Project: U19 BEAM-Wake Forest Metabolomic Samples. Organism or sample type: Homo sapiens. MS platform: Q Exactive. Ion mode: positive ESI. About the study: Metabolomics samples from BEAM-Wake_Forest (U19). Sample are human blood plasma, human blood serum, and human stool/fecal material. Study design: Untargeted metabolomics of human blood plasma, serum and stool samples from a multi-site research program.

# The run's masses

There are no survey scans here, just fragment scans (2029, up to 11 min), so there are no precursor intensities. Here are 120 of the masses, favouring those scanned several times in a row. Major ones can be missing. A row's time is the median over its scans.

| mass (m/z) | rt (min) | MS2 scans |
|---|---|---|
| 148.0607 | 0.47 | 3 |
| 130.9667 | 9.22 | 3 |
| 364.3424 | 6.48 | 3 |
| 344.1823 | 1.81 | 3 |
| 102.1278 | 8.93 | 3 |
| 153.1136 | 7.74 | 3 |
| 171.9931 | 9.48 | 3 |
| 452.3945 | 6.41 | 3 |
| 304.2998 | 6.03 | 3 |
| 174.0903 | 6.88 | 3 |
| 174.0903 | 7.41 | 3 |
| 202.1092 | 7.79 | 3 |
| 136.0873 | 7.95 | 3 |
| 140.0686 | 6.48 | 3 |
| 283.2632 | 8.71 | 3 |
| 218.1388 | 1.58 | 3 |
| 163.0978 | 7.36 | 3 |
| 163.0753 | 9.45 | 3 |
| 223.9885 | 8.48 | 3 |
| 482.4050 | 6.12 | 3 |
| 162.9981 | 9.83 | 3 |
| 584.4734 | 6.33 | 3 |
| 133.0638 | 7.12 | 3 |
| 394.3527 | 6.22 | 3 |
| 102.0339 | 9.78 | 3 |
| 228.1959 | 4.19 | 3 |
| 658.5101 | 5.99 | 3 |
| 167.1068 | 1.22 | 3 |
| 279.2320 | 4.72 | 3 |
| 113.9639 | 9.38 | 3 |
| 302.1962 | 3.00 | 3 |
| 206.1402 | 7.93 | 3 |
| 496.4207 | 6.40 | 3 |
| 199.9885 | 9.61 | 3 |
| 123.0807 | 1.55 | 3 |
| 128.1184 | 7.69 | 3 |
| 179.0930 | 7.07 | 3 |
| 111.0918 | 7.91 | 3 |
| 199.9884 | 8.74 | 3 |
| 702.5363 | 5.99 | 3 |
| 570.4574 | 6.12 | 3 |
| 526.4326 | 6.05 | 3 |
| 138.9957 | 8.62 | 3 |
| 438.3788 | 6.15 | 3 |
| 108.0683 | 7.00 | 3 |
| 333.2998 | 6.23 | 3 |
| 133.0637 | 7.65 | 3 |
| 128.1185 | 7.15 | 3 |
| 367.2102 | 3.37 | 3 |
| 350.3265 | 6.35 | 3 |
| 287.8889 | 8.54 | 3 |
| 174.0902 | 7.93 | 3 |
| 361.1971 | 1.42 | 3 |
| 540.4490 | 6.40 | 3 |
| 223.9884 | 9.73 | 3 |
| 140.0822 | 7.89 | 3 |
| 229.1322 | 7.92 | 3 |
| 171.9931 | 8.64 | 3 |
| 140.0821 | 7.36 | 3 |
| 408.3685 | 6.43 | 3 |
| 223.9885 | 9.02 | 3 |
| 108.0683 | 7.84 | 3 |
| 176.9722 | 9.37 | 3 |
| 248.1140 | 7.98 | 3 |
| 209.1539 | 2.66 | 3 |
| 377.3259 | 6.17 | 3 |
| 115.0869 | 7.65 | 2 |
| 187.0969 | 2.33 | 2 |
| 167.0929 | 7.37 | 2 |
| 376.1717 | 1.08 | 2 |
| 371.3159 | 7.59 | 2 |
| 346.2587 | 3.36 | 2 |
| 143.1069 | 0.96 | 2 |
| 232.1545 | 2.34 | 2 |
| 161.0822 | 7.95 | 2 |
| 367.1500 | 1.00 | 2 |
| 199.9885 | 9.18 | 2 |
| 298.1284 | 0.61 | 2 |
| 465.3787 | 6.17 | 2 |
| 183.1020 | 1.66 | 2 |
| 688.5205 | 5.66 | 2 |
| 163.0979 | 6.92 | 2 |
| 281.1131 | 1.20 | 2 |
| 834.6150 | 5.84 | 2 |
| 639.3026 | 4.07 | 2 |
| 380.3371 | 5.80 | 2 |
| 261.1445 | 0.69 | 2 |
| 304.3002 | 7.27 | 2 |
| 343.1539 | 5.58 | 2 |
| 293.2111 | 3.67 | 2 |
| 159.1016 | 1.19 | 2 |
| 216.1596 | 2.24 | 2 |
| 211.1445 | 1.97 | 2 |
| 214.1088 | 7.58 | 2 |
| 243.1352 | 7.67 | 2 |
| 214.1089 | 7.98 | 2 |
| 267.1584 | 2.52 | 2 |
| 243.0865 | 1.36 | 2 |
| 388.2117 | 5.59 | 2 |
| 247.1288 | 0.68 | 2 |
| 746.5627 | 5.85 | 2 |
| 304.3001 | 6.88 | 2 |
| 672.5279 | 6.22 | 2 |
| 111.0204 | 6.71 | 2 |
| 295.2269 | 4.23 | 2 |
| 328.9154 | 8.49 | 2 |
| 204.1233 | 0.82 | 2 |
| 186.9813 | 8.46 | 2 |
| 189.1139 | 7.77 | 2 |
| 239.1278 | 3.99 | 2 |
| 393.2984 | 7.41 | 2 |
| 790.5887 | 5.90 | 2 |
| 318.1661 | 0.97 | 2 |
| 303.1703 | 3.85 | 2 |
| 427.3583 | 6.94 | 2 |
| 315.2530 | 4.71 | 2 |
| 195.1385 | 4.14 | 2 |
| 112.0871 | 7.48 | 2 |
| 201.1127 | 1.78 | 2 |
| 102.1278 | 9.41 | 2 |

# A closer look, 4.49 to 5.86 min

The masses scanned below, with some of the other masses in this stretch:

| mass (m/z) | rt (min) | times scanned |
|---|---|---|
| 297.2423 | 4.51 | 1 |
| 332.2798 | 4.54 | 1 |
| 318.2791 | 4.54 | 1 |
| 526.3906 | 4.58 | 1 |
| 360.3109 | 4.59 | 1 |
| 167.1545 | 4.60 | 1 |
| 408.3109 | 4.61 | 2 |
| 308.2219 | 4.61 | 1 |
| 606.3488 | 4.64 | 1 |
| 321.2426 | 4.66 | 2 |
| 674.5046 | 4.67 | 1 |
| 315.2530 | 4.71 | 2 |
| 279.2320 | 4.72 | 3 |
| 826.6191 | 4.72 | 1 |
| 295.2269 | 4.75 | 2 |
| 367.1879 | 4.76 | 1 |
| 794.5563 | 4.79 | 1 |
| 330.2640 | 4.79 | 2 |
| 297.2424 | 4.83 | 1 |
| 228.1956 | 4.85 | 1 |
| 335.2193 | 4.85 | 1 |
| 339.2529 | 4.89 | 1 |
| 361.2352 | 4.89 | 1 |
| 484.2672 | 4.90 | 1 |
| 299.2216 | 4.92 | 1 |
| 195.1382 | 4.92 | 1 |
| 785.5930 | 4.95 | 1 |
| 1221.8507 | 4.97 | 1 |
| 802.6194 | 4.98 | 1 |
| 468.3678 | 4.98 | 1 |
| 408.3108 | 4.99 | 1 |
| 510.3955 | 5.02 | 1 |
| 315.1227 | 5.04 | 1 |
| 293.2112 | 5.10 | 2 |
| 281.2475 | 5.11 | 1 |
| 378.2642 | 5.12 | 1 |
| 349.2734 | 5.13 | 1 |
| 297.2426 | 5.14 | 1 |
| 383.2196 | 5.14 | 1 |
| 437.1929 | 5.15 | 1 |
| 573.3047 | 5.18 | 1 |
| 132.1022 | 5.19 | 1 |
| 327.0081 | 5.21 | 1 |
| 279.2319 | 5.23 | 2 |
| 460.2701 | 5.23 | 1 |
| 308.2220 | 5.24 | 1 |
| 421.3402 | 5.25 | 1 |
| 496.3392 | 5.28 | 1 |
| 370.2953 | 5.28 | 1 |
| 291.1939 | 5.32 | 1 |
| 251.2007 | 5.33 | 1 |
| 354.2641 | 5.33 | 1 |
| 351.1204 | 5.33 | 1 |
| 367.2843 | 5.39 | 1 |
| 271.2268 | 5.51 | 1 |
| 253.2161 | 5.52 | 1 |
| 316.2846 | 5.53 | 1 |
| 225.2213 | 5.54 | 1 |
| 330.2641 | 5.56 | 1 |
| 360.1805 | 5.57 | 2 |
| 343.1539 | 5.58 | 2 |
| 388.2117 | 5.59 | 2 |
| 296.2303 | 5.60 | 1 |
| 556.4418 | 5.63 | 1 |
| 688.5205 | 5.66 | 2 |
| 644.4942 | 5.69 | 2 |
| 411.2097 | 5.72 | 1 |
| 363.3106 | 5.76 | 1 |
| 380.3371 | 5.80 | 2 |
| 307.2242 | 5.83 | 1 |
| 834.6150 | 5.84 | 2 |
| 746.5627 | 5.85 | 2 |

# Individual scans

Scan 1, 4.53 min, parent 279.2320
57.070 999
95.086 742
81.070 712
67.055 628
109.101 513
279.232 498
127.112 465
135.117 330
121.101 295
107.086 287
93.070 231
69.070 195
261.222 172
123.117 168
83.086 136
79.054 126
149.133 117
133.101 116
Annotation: The ion is C18H31O2+.
Annotated peaks:
- 57.070 = C4H9+
- 67.055 = C5H7+
- 69.070 = C5H9+
- 79.054 = C6H7+
- 81.070 = C6H9+ (C12H22O2 lost)
- 83.086 = C6H11+ (C12H20O2 lost)
- 93.070 = C7H9+ (C11H22O2 lost)
- 95.086 = C7H11+ (C11H20O2 lost)
- 107.086 = C8H11+ (C10H20O2 lost)
- 109.101 = C8H13+ (C10H18O2 lost)
- 121.101 = C9H13+ (C9H18O2 lost)
- 123.117 = C9H15+ (C9H16O2 lost)
- 127.112 = C8H15O+ (C10H16O lost)
- 133.101 = C10H13+ (C8H18O2 lost)
- 135.117 = C10H15+ (C8H16O2 lost)
- 149.133 = C11H17+ (C7H14O2 lost)
- 261.222 = C18H29O+ (H2O lost)
- 279.232 = C18H31O2+ precursor

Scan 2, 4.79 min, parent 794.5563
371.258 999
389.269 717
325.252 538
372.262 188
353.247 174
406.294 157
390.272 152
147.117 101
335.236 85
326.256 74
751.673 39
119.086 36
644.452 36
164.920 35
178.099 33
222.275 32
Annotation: Ion C48H76NO8+, likely [2M+NH4]+ of C24H36O4; structure open. Likely class: Steroids and steroid derivatives. This ion alone may not settle the call.
Annotated peaks:
- 147.117 = C11H15+
- 325.252 = C23H33O+
- 335.236 = C24H31O+
- 353.247 = C24H33O2+
- 371.258 = C24H35O3+
- 389.269 = C24H37O4+
- 406.294 = C24H40NO4+

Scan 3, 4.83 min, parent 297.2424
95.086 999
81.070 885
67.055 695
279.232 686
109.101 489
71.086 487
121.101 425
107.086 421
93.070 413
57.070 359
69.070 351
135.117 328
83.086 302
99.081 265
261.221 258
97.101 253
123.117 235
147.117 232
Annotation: The ion is C18H33O3+.
Annotated peaks:
- 57.070 = C4H9+
- 67.055 = C5H7+
- 69.070 = C5H9+
- 71.086 = C5H11+
- 81.070 = C6H9+
- 83.086 = C6H11+
- 93.070 = C7H9+
- 95.086 = C7H11+
- 97.101 = C7H13+
- 99.081 = C6H11O+ (C12H22O2 lost)
- 107.086 = C8H11+ (C10H22O3 lost)
- 109.101 = C8H13+ (C10H20O3 lost)
- 121.101 = C9H13+ (C9H20O3 lost)
- 123.117 = C9H15+ (C9H18O3 lost)
- 135.117 = C10H15+ (C8H18O3 lost)
- 147.117 = C11H15+
- 261.221 = C18H29O+ (2 H2O lost)
- 279.232 = C18H31O2+ (H2O lost)

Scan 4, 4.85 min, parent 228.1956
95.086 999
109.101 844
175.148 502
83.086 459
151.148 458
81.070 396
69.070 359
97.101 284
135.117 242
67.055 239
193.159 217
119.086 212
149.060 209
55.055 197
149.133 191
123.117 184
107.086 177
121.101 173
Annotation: The ion is C13H26NO2+. Likely class: Fatty Acyls.
Annotated peaks:
- 55.055 = C4H7+ (C9H19NO2 lost)
- 67.055 = C5H7+ (C8H19NO2 lost)
- 69.070 = C5H9+ (C8H17NO2 lost)
- 81.070 = C6H9+ (C7H17NO2 lost)
- 83.086 = C6H11+ (C7H15NO2 lost)
- 95.086 = C7H11+ (C6H15NO2 lost)
- 97.101 = C7H13+ (C6H13NO2 lost)
- 107.086 = C8H11+
- 109.101 = C8H13+ (C5H13NO2 lost)
- 119.086 = C9H11+
- 121.101 = C9H13+
- 123.117 = C9H15+ (C4H11NO2 lost)
- 135.117 = C10H15+
- 149.133 = C11H17+
- 151.148 = C11H19+ (C2H7NO2 lost)
- 175.148 = C13H19+ (2 H2O + NH3 lost)
- 193.159 = C13H21O+ (H2O + NH3 lost)

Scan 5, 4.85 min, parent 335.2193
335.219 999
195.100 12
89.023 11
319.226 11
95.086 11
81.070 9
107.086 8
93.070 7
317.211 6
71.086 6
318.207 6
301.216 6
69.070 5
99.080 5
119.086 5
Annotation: Ion C18H32NaO4+, likely [M+Na]+ of C18H32O4; structure open.
Annotated peaks:
- 69.070 = C5H9+
- 71.086 = C5H11+
- 81.070 = C6H9+
- 89.023 = C3H5O3+
- 93.070 = C7H9+
- 95.086 = C7H11+
- 99.080 = C6H11O+
- 107.086 = C8H11+
- 119.086 = C9H11+
- 195.100 = C9H16NaO3+ (C9H16O lost)
- 335.219 = C18H32NaO4+ precursor

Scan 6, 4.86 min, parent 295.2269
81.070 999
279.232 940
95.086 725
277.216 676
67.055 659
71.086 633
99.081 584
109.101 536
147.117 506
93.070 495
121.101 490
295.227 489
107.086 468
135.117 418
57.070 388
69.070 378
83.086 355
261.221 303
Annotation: The ion is C18H31O3+.
Annotated peaks:
- 57.070 = C4H9+
- 67.055 = C5H7+
- 69.070 = C5H9+
- 71.086 = C5H11+
- 81.070 = C6H9+
- 83.086 = C6H11+
- 93.070 = C7H9+
- 95.086 = C7H11+
- 99.081 = C6H11O+ (C12H20O2 lost)
- 107.086 = C8H11+ (C10H20O3 lost)
- 109.101 = C8H13+ (C10H18O3 lost)
- 121.101 = C9H13+ (C9H18O3 lost)
- 135.117 = C10H15+ (C8H16O3 lost)
- 147.117 = C11H15+ (C7H16O3 lost)
- 277.216 = C18H29O2+ (H2O lost)
- 295.227 = C18H31O3+ precursor

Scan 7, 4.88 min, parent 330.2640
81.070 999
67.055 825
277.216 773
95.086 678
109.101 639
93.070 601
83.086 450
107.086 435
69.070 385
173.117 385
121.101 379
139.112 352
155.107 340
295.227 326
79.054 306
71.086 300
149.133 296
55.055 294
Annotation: Elutes with scan 5, and together they fit one molecule, C18H32O4, as [M+Na]+ there and [M+NH4]+ here. That would make the ion C18H36NO4+.
Annotated peaks:
- 55.055 = C4H7+
- 67.055 = C5H7+
- 69.070 = C5H9+
- 71.086 = C5H11+
- 79.054 = C6H7+
- 81.070 = C6H9+
- 83.086 = C6H11+
- 93.070 = C7H9+
- 95.086 = C7H11+
- 107.086 = C8H11+
- 109.101 = C8H13+
- 121.101 = C9H13+
- 139.112 = C9H15O+ (C9H21NO3 lost)
- 149.133 = C11H17+
- 155.107 = C9H15O2+ (C9H21NO2 lost)
- 173.117 = C9H17O3+ (C9H19NO lost)
- 277.216 = C18H29O2+ (2 H2O + NH3 lost)
- 295.227 = C18H31O3+ (H2O + NH3 lost)

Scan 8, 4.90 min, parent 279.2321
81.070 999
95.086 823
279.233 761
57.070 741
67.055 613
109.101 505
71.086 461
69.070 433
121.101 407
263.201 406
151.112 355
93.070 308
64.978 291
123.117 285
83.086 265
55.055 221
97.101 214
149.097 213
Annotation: The ion is C18H31O2+. Likely class: Fatty Acyls. Possibly formed in the source.
Annotated peaks:
- 55.055 = C4H7+
- 57.070 = C4H9+
- 67.055 = C5H7+
- 69.070 = C5H9+
- 71.086 = C5H11+
- 81.070 = C6H9+ (C12H22O2 lost)
- 83.086 = C6H11+ (C12H20O2 lost)
- 93.070 = C7H9+ (C11H22O2 lost)
- 95.086 = C7H11+ (C11H20O2 lost)
- 97.101 = C7H13+ (C11H18O2 lost)
- 109.101 = C8H13+ (C10H18O2 lost)
- 121.101 = C9H13+ (C9H18O2 lost)
- 123.117 = C9H15+ (C9H16O2 lost)
- 149.097 = C10H13O+ (C8H18O lost)
- 151.112 = C10H15O+ (C8H16O lost)
- 263.201 = C17H27O2+ (CH4 lost)
- 279.233 = C18H31O2+ precursor

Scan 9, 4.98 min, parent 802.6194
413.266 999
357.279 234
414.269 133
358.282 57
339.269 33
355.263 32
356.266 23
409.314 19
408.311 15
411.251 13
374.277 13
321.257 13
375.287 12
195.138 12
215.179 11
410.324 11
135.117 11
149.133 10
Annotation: The ion is C48H84NO8+. This ion alone may not settle the call.

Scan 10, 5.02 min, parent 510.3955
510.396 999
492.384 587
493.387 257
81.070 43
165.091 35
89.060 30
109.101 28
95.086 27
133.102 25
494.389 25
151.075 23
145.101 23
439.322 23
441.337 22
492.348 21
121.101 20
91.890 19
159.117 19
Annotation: Ion formula probably C33H52NO3+.
Annotated peaks:
- 81.070 = C6H9+
- 95.086 = C7H11+
- 109.101 = C8H13+
- 133.102 = C10H13+
- 165.091 = C10H13O2+
- 492.384 = C33H50NO2+ (H2O lost)
- 510.396 = C33H52NO3+ precursor

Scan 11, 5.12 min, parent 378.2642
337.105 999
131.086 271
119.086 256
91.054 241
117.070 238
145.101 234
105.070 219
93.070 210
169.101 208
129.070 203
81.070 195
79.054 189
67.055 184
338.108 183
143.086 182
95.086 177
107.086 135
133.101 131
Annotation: Ion C22H36NO4+, likely [M+NH4]+ of C22H32O4; structure open.
Annotated peaks:
- 67.055 = C5H7+
- 79.054 = C6H7+
- 81.070 = C6H9+
- 91.054 = C7H7+
- 93.070 = C7H9+
- 95.086 = C7H11+
- 105.070 = C8H9+
- 107.086 = C8H11+
- 117.070 = C9H9+
- 119.086 = C9H11+
- 129.070 = C10H9+
- 131.086 = C10H11+
- 133.101 = C10H13+
- 143.086 = C11H11+
- 145.101 = C11H13+
- 169.101 = C13H13+

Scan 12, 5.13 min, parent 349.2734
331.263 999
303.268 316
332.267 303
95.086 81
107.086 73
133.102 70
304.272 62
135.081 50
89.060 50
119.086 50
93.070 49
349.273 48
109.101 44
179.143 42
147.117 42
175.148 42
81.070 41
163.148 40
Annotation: Ion C22H37O3+, likely [M+H]+ of C22H36O3; structure open.
Annotated peaks:
- 81.070 = C6H9+
- 93.070 = C7H9+
- 95.086 = C7H11+
- 107.086 = C8H11+
- 109.101 = C8H13+
- 119.086 = C9H11+
- 133.102 = C10H13+
- 135.081 = C9H11O+
- 147.117 = C11H15+
- 163.148 = C12H19+ (C10H18O3 lost)
- 175.148 = C13H19+ (C9H18O3 lost)
- 179.143 = C12H19O+ (C10H18O2 lost)
- 303.268 = C21H35O+ (CH2O2 lost)
- 331.263 = C22H35O2+ (H2O lost)
- 349.273 = C22H37O3+ precursor

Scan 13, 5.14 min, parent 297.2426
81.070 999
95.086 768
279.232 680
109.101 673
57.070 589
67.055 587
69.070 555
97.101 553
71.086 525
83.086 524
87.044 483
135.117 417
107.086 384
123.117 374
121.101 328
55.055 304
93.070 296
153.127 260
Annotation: The ion is C18H33O3+.
Annotated peaks:
- 55.055 = C4H7+
- 57.070 = C4H9+
- 67.055 = C5H7+
- 69.070 = C5H9+
- 71.086 = C5H11+
- 81.070 = C6H9+
- 83.086 = C6H11+
- 87.044 = C4H7O2+
- 93.070 = C7H9+
- 95.086 = C7H11+
- 97.101 = C7H13+
- 107.086 = C8H11+ (C10H22O3 lost)
- 109.101 = C8H13+ (C10H20O3 lost)
- 121.101 = C9H13+ (C9H20O3 lost)
- 123.117 = C9H15+ (C9H18O3 lost)
- 135.117 = C10H15+ (C8H18O3 lost)
- 153.127 = C10H17O+ (C8H16O2 lost)
- 279.232 = C18H31O2+ (H2O lost)

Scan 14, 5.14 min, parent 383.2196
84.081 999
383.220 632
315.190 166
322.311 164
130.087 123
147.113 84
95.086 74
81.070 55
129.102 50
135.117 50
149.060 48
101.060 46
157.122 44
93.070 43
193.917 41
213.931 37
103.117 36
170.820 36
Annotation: Appears at about the same time as scan 11, and the two masses fit one molecule, C22H32O4, as [M+NH4]+ there and [M+Na]+ here. From this scan alone: By mass alone: 147.113 C6H15N2O2+, 130.087 C6H12NO2+, 95.086 C7H11+, 84.081 C5H10N+, 81.070 C6H9+. Possible markers: 84.081 (lysine or pipecolate immonium). No formula scored well. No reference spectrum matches.

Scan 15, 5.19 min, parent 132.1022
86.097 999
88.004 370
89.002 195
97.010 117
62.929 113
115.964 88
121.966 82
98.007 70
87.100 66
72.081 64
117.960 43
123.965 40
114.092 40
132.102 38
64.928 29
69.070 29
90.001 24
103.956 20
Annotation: Ion C6H14NO2+, likely [M+H]+ of C6H13NO2; structure open. Likely class: Carboxylic acids and derivatives.
Annotated peaks:
- 72.081 = C4H10N+ (C2H4O2 lost)
- 86.097 = C5H12N+ (CH2O2 lost)
- 114.092 = C6H12NO+ (H2O lost)
- 132.102 = C6H14NO2+ precursor
Structure candidates for C6H13NO2 [M+H]+, most likely first:
- Leucine, CC(C)CC(N)C(=O)O (0.13)
- Isoleucine, CCC(C)C(N)C(=O)O (0.06)
- Norleucine, CCCCC(N)C(=O)O (0.04)
- none of these (0.77)

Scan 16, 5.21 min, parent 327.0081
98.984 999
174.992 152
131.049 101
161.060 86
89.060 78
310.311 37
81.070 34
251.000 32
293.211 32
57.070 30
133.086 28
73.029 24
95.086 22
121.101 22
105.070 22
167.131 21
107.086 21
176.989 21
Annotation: Ion formula probably C9H19Cl3O4P+.
Structure candidates for C9H18Cl3O4P [M+H]+, most likely first:
- Tris(2-chloropropyl) phosphate, CC(Cl)COP(=O)(OCC(C)Cl)OCC(C)Cl (0.35)
- Tris(1-chloro-2-propyl)phosphate, CC(CCl)OP(=O)(OC(C)CCl)OC(C)CCl (0.17)
- bis(1-chloropropan-2-yl) 2-chloropropyl phosphate, CC(Cl)COP(=O)(OC(C)CCl)OC(C)CCl (0.06)
- 1-chloropropan-2-yl bis(2-chloropropyl) phosphate, CC(Cl)COP(=O)(OCC(C)Cl)OC(C)CCl (0.04)
- Tris(3-chloropropyl) phosphate, O=P(OCCCCl)(OCCCCl)OCCCCl (0.04)
- none of these (0.34)

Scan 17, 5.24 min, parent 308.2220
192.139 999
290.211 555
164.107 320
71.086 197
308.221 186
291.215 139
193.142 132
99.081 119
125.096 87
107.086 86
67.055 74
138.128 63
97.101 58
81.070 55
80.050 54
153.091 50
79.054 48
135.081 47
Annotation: The ion is C18H30NO3+.
Annotated peaks:
- 67.055 = C5H7+
- 71.086 = C5H11+
- 79.054 = C6H7+
- 80.050 = C5H6N+
- 81.070 = C6H9+
- 97.101 = C7H13+
- 99.081 = C6H11O+
- 107.086 = C8H11+
- 125.096 = C8H13O+ (C10H17NO2 lost)
- 135.081 = C9H11O+ (C9H19NO2 lost)
- 138.128 = C9H16N+ (C9H14O3 lost)
- 153.091 = C9H13O2+ (C9H17NO lost)
- 164.107 = C10H14NO+ (C8H16O2 lost)
- 192.139 = C12H18NO+ (C6H12O2 lost)
- 290.211 = C18H28NO2+ (H2O lost)
- 308.221 = C18H30NO3+ precursor

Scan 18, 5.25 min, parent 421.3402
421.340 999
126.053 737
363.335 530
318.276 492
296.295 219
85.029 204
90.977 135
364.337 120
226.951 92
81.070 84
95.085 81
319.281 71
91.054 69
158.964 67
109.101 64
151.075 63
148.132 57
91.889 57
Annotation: [M+Na]+ of C23H46N2O3; a weak lead is pendecamaine, CCCCCCCCCCCCCCCC(=O)NCCC[N+](C)(C)CC(=O)[O-] or something close to it. Likely class: Carboxylic acids and derivatives.
Annotated peaks:
- 81.070 = C6H9+
- 85.029 = C4H5O2+
- 91.054 = C7H7+
- 95.085 = C7H11+
- 109.101 = C8H13+
- 126.053 = C4H9NNaO2+
- 151.075 = C9H11O2+
- 296.295 = C19H38NO+ (C4H8NNaO2 lost)
- 318.276 = C19H37NNaO+ (C4H9NO2 lost)
- 363.335 = C21H44N2NaO+ (C2H2O2 lost)
- 421.340 = C23H46N2NaO3+ precursor

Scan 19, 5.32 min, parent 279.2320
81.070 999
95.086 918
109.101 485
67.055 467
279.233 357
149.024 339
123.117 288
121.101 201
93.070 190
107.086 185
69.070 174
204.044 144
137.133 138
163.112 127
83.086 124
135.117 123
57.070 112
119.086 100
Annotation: The ion is C18H31O2+.
Annotated peaks:
- 57.070 = C4H9+
- 67.055 = C5H7+
- 69.070 = C5H9+
- 81.070 = C6H9+ (C12H22O2 lost)
- 83.086 = C6H11+ (C12H20O2 lost)
- 93.070 = C7H9+ (C11H22O2 lost)
- 95.086 = C7H11+ (C11H20O2 lost)
- 107.086 = C8H11+ (C10H20O2 lost)
- 109.101 = C8H13+ (C10H18O2 lost)
- 119.086 = C9H11+ (C9H20O2 lost)
- 121.101 = C9H13+ (C9H18O2 lost)
- 123.117 = C9H15+ (C9H16O2 lost)
- 135.117 = C10H15+ (C8H16O2 lost)
- 137.133 = C10H17+ (C8H14O2 lost)
- 163.112 = C11H15O+ (C7H16O lost)
- 279.233 = C18H31O2+ precursor

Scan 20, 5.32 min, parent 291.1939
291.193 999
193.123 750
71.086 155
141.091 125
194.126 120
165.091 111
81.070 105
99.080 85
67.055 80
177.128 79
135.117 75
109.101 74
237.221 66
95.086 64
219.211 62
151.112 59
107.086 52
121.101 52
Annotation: By mass alone: 165.091 C10H13O2+, 151.112 C10H15O+, 141.091 C8H13O2+, 135.117 C10H15+, 121.101 C9H13+, 109.101 C8H13+, 107.086 C8H11+, 99.080 C6H11O+, 95.086 C7H11+, 81.070 C6H9+, 71.086 C5H11+, 67.055 C5H7+. No formula scored well. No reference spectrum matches.

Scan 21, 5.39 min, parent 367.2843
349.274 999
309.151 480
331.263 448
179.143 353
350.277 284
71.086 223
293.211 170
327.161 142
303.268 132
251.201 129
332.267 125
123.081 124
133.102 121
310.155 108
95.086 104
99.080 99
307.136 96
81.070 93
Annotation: Ion C22H39O4+, likely [M+H]+ of C22H38O4; structure open.
Annotated peaks:
- 71.086 = C5H11+
- 81.070 = C6H9+
- 95.086 = C7H11+
- 99.080 = C6H11O+
- 123.081 = C8H11O+
- 133.102 = C10H13+
- 179.143 = C12H19O+ (C10H20O3 lost)
- 251.201 = C16H27O2+ (C6H12O2 lost)
- 293.211 = C18H29O3+ (C4H10O lost)
- 303.268 = C21H35O+ (CH2O2 + H2O lost)
- 331.263 = C22H35O2+ (2 H2O lost)
- 349.274 = C22H37O3+ (H2O lost)

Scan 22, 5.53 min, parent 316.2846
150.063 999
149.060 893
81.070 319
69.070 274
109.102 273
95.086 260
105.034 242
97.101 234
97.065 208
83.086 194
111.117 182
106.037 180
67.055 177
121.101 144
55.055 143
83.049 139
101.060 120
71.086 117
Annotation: Ion formula probably C18H38NO3+.
Annotated peaks:
- 55.055 = C4H7+
- 67.055 = C5H7+
- 69.070 = C5H9+
- 71.086 = C5H11+
- 81.070 = C6H9+
- 83.049 = C5H7O+
- 83.086 = C6H11+
- 95.086 = C7H11+
- 97.065 = C6H9O+
- 97.101 = C7H13+
- 101.060 = C5H9O2+
- 109.102 = C8H13+
- 111.117 = C8H15+
- 121.101 = C9H13+

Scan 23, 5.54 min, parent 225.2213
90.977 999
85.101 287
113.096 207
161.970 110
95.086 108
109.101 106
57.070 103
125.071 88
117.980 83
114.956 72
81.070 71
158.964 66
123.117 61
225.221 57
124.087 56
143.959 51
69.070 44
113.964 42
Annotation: Ion formula probably C15H29O+. This spectrum alone may not be enough to confirm it. Much of the strong signal is not assigned to this ion.

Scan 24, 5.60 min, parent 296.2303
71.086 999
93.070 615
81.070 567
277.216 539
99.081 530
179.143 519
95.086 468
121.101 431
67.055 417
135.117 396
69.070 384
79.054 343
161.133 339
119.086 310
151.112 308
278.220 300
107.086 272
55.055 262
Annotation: A weak lead: FA 18:3;O, C18H30O3, [M+H]+. The selected precursor is its M+1 isotope peak.

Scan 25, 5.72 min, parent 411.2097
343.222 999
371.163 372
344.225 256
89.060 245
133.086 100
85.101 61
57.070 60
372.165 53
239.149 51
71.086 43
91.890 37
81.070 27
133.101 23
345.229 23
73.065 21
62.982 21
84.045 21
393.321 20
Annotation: By mass alone: 133.086 C6H13O3+, 89.060 C4H9O2+, 85.101 C6H13+, 57.070 C4H9+. Possible markers: 89.060 (polyethylene glycol unit). No formula scored well. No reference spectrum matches.

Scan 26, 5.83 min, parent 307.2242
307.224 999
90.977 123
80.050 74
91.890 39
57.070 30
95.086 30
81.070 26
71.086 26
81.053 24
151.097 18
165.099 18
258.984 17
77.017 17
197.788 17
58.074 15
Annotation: By mass alone: 151.097 C6H15O4+, 95.086 C7H11+, 81.070 C6H9+, 80.050 C5H6N+, 71.086 C5H11+, 57.070 C4H9+. No formula scored well. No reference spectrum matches.

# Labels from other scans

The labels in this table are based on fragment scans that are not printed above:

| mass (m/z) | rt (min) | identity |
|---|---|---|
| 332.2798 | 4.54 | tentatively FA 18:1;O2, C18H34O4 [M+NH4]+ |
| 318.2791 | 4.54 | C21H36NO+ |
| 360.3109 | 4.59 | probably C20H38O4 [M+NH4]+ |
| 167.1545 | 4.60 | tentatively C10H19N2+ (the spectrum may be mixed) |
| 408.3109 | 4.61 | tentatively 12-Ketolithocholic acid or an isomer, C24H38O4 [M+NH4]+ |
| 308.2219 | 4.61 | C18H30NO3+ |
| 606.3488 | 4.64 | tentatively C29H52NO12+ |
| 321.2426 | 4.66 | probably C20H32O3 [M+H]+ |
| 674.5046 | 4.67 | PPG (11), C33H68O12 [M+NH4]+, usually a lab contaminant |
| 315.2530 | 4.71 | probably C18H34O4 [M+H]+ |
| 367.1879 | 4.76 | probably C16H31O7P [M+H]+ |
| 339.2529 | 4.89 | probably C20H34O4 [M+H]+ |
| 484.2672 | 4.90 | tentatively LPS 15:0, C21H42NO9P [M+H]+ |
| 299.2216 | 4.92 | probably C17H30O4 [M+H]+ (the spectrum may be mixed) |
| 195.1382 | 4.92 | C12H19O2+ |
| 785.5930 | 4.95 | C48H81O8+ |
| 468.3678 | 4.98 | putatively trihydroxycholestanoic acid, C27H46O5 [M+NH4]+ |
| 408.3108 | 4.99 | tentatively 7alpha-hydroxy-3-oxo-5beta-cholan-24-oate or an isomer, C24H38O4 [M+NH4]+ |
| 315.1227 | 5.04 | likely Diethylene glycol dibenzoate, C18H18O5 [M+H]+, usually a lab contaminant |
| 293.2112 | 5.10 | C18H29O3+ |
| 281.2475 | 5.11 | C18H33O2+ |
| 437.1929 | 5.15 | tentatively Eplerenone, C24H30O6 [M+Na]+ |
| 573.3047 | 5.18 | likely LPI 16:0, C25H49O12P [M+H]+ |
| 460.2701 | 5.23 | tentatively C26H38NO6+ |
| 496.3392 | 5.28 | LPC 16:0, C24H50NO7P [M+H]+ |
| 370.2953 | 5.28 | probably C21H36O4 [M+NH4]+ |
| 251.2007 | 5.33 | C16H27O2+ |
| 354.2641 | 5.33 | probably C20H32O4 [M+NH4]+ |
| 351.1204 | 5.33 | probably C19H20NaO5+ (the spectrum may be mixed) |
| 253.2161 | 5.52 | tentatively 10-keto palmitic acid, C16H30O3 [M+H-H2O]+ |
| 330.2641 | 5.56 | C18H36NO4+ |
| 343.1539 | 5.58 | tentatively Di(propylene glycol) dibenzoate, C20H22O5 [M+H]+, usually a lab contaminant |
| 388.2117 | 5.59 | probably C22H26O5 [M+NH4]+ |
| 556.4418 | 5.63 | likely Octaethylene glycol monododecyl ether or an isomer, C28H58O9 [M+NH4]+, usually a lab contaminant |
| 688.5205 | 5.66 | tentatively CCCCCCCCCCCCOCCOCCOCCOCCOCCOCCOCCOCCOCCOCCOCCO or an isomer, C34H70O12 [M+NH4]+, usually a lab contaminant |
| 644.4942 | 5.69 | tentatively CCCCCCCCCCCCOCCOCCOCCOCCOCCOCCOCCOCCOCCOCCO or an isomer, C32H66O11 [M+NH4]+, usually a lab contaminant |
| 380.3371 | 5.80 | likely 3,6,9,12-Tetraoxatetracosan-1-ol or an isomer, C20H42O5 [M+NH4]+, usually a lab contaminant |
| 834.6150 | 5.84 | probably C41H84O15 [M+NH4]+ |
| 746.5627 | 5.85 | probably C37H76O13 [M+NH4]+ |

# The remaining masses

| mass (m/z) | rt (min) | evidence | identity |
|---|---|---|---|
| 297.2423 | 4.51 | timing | probably [M+H-H2O]+ of the molecule that gives 332.2798 (tentatively FA 18:1;O2) |
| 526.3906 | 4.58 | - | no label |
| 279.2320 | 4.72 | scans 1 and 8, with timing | probably [M+H-2H2O]+ of the molecule that gives 315.2530 (C18H34O4) |
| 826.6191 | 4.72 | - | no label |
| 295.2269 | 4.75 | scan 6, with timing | probably [M+H-H2O]+ of the molecule that gives 330.2640 (C18H32O4) |
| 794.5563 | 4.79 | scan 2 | probably C24H36O4 [2M+NH4]+ |
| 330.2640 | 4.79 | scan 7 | probably C18H32O4 [M+NH4]+ |
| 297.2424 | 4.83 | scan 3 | C18H33O3+ |
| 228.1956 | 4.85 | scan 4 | C13H26NO2+ |
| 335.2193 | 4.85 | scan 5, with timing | probably [M+Na]+ of the molecule that gives 330.2640 (C18H32O4) |
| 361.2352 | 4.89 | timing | probably [M+Na]+ of the molecule that gives 339.2529 (C20H34O4) |
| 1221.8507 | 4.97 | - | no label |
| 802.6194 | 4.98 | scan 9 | probably C48H84NO8+ |
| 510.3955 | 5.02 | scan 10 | tentatively C33H52NO3+ |
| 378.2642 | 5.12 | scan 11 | probably C22H32O4 [M+NH4]+ |
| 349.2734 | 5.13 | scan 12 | probably C22H36O3 [M+H]+ |
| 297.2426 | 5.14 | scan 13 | C18H33O3+ |
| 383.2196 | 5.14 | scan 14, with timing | probably [M+Na]+ of the molecule that gives 378.2642 (C22H32O4) |
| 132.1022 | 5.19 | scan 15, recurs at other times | probably C6H13NO2 [M+H]+ (perhaps background, or a peak's tail) |
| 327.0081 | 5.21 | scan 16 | tentatively C9H19Cl3O4P+ |
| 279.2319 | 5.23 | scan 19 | C18H31O2+ |
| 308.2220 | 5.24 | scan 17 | C18H30NO3+ |
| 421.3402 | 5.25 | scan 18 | tentatively pendecamaine or an isomer, C23H46N2O3 [M+Na]+, usually a lab contaminant |
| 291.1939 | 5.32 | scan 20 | no label |
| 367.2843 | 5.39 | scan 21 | probably C22H38O4 [M+H]+ |
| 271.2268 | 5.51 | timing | probably [M+H]+ of the molecule that gives 253.2161 (tentatively 10-keto palmitic acid) |
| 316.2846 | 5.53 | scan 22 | tentatively C18H38NO3+ |
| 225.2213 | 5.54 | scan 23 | tentatively C15H29O+ (the spectrum may be mixed) |
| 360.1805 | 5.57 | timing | probably [M+NH4]+ of the molecule that gives 343.1539 (tentatively Di(propylene glycol) dibenzoate), usually a lab contaminant |
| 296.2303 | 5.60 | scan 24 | perhaps an isotope peak of C18H31O3+ |
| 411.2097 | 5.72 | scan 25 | no label |
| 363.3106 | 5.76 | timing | probably [M+H]+ of the molecule that gives 380.3371 (likely 3,6,9,12-Tetraoxatetracosan-1-ol or an isomer), usually a lab contaminant |
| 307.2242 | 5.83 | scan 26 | no label |

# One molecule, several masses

- At 4.54 min, 2 masses probably come from one molecule, tentatively FA 18:1;O2 (C18H34O4): 332.2798 [M+NH4]+ and 297.2423 [M+H-H2O]+.
- At 4.71 min, 2 masses probably come from one molecule, C18H34O4: 315.2530 [M+H]+ and 279.2320 [M+H-2H2O]+.
- At 4.79 min, 3 masses probably come from one molecule, C18H32O4: 330.2640 [M+NH4]+, 335.2193 [M+Na]+ and 295.2269 [M+H-H2O]+.
- At 4.89 min, 2 masses probably come from one molecule, C20H34O4: 339.2529 [M+H]+ and 361.2352 [M+Na]+.
- At 5.12 min, 2 masses probably come from one molecule, C22H32O4: 378.2642 [M+NH4]+ and 383.2196 [M+Na]+.
- At 5.52 min, 2 masses probably come from one molecule, tentatively 10-keto palmitic acid (C16H30O3): 253.2161 [M+H-H2O]+ and 271.2268 [M+H]+.
- At 5.58 min, 2 masses probably come from one molecule, tentatively Di(propylene glycol) dibenzoate (C20H22O5), usually a lab contaminant: 343.1539 [M+H]+ and 360.1805 [M+NH4]+.
- At 5.80 min, 2 masses probably come from one molecule, likely 3,6,9,12-Tetraoxatetracosan-1-ol or an isomer (C20H42O5), usually a lab contaminant: 380.3371 [M+NH4]+ and 363.3106 [M+H]+.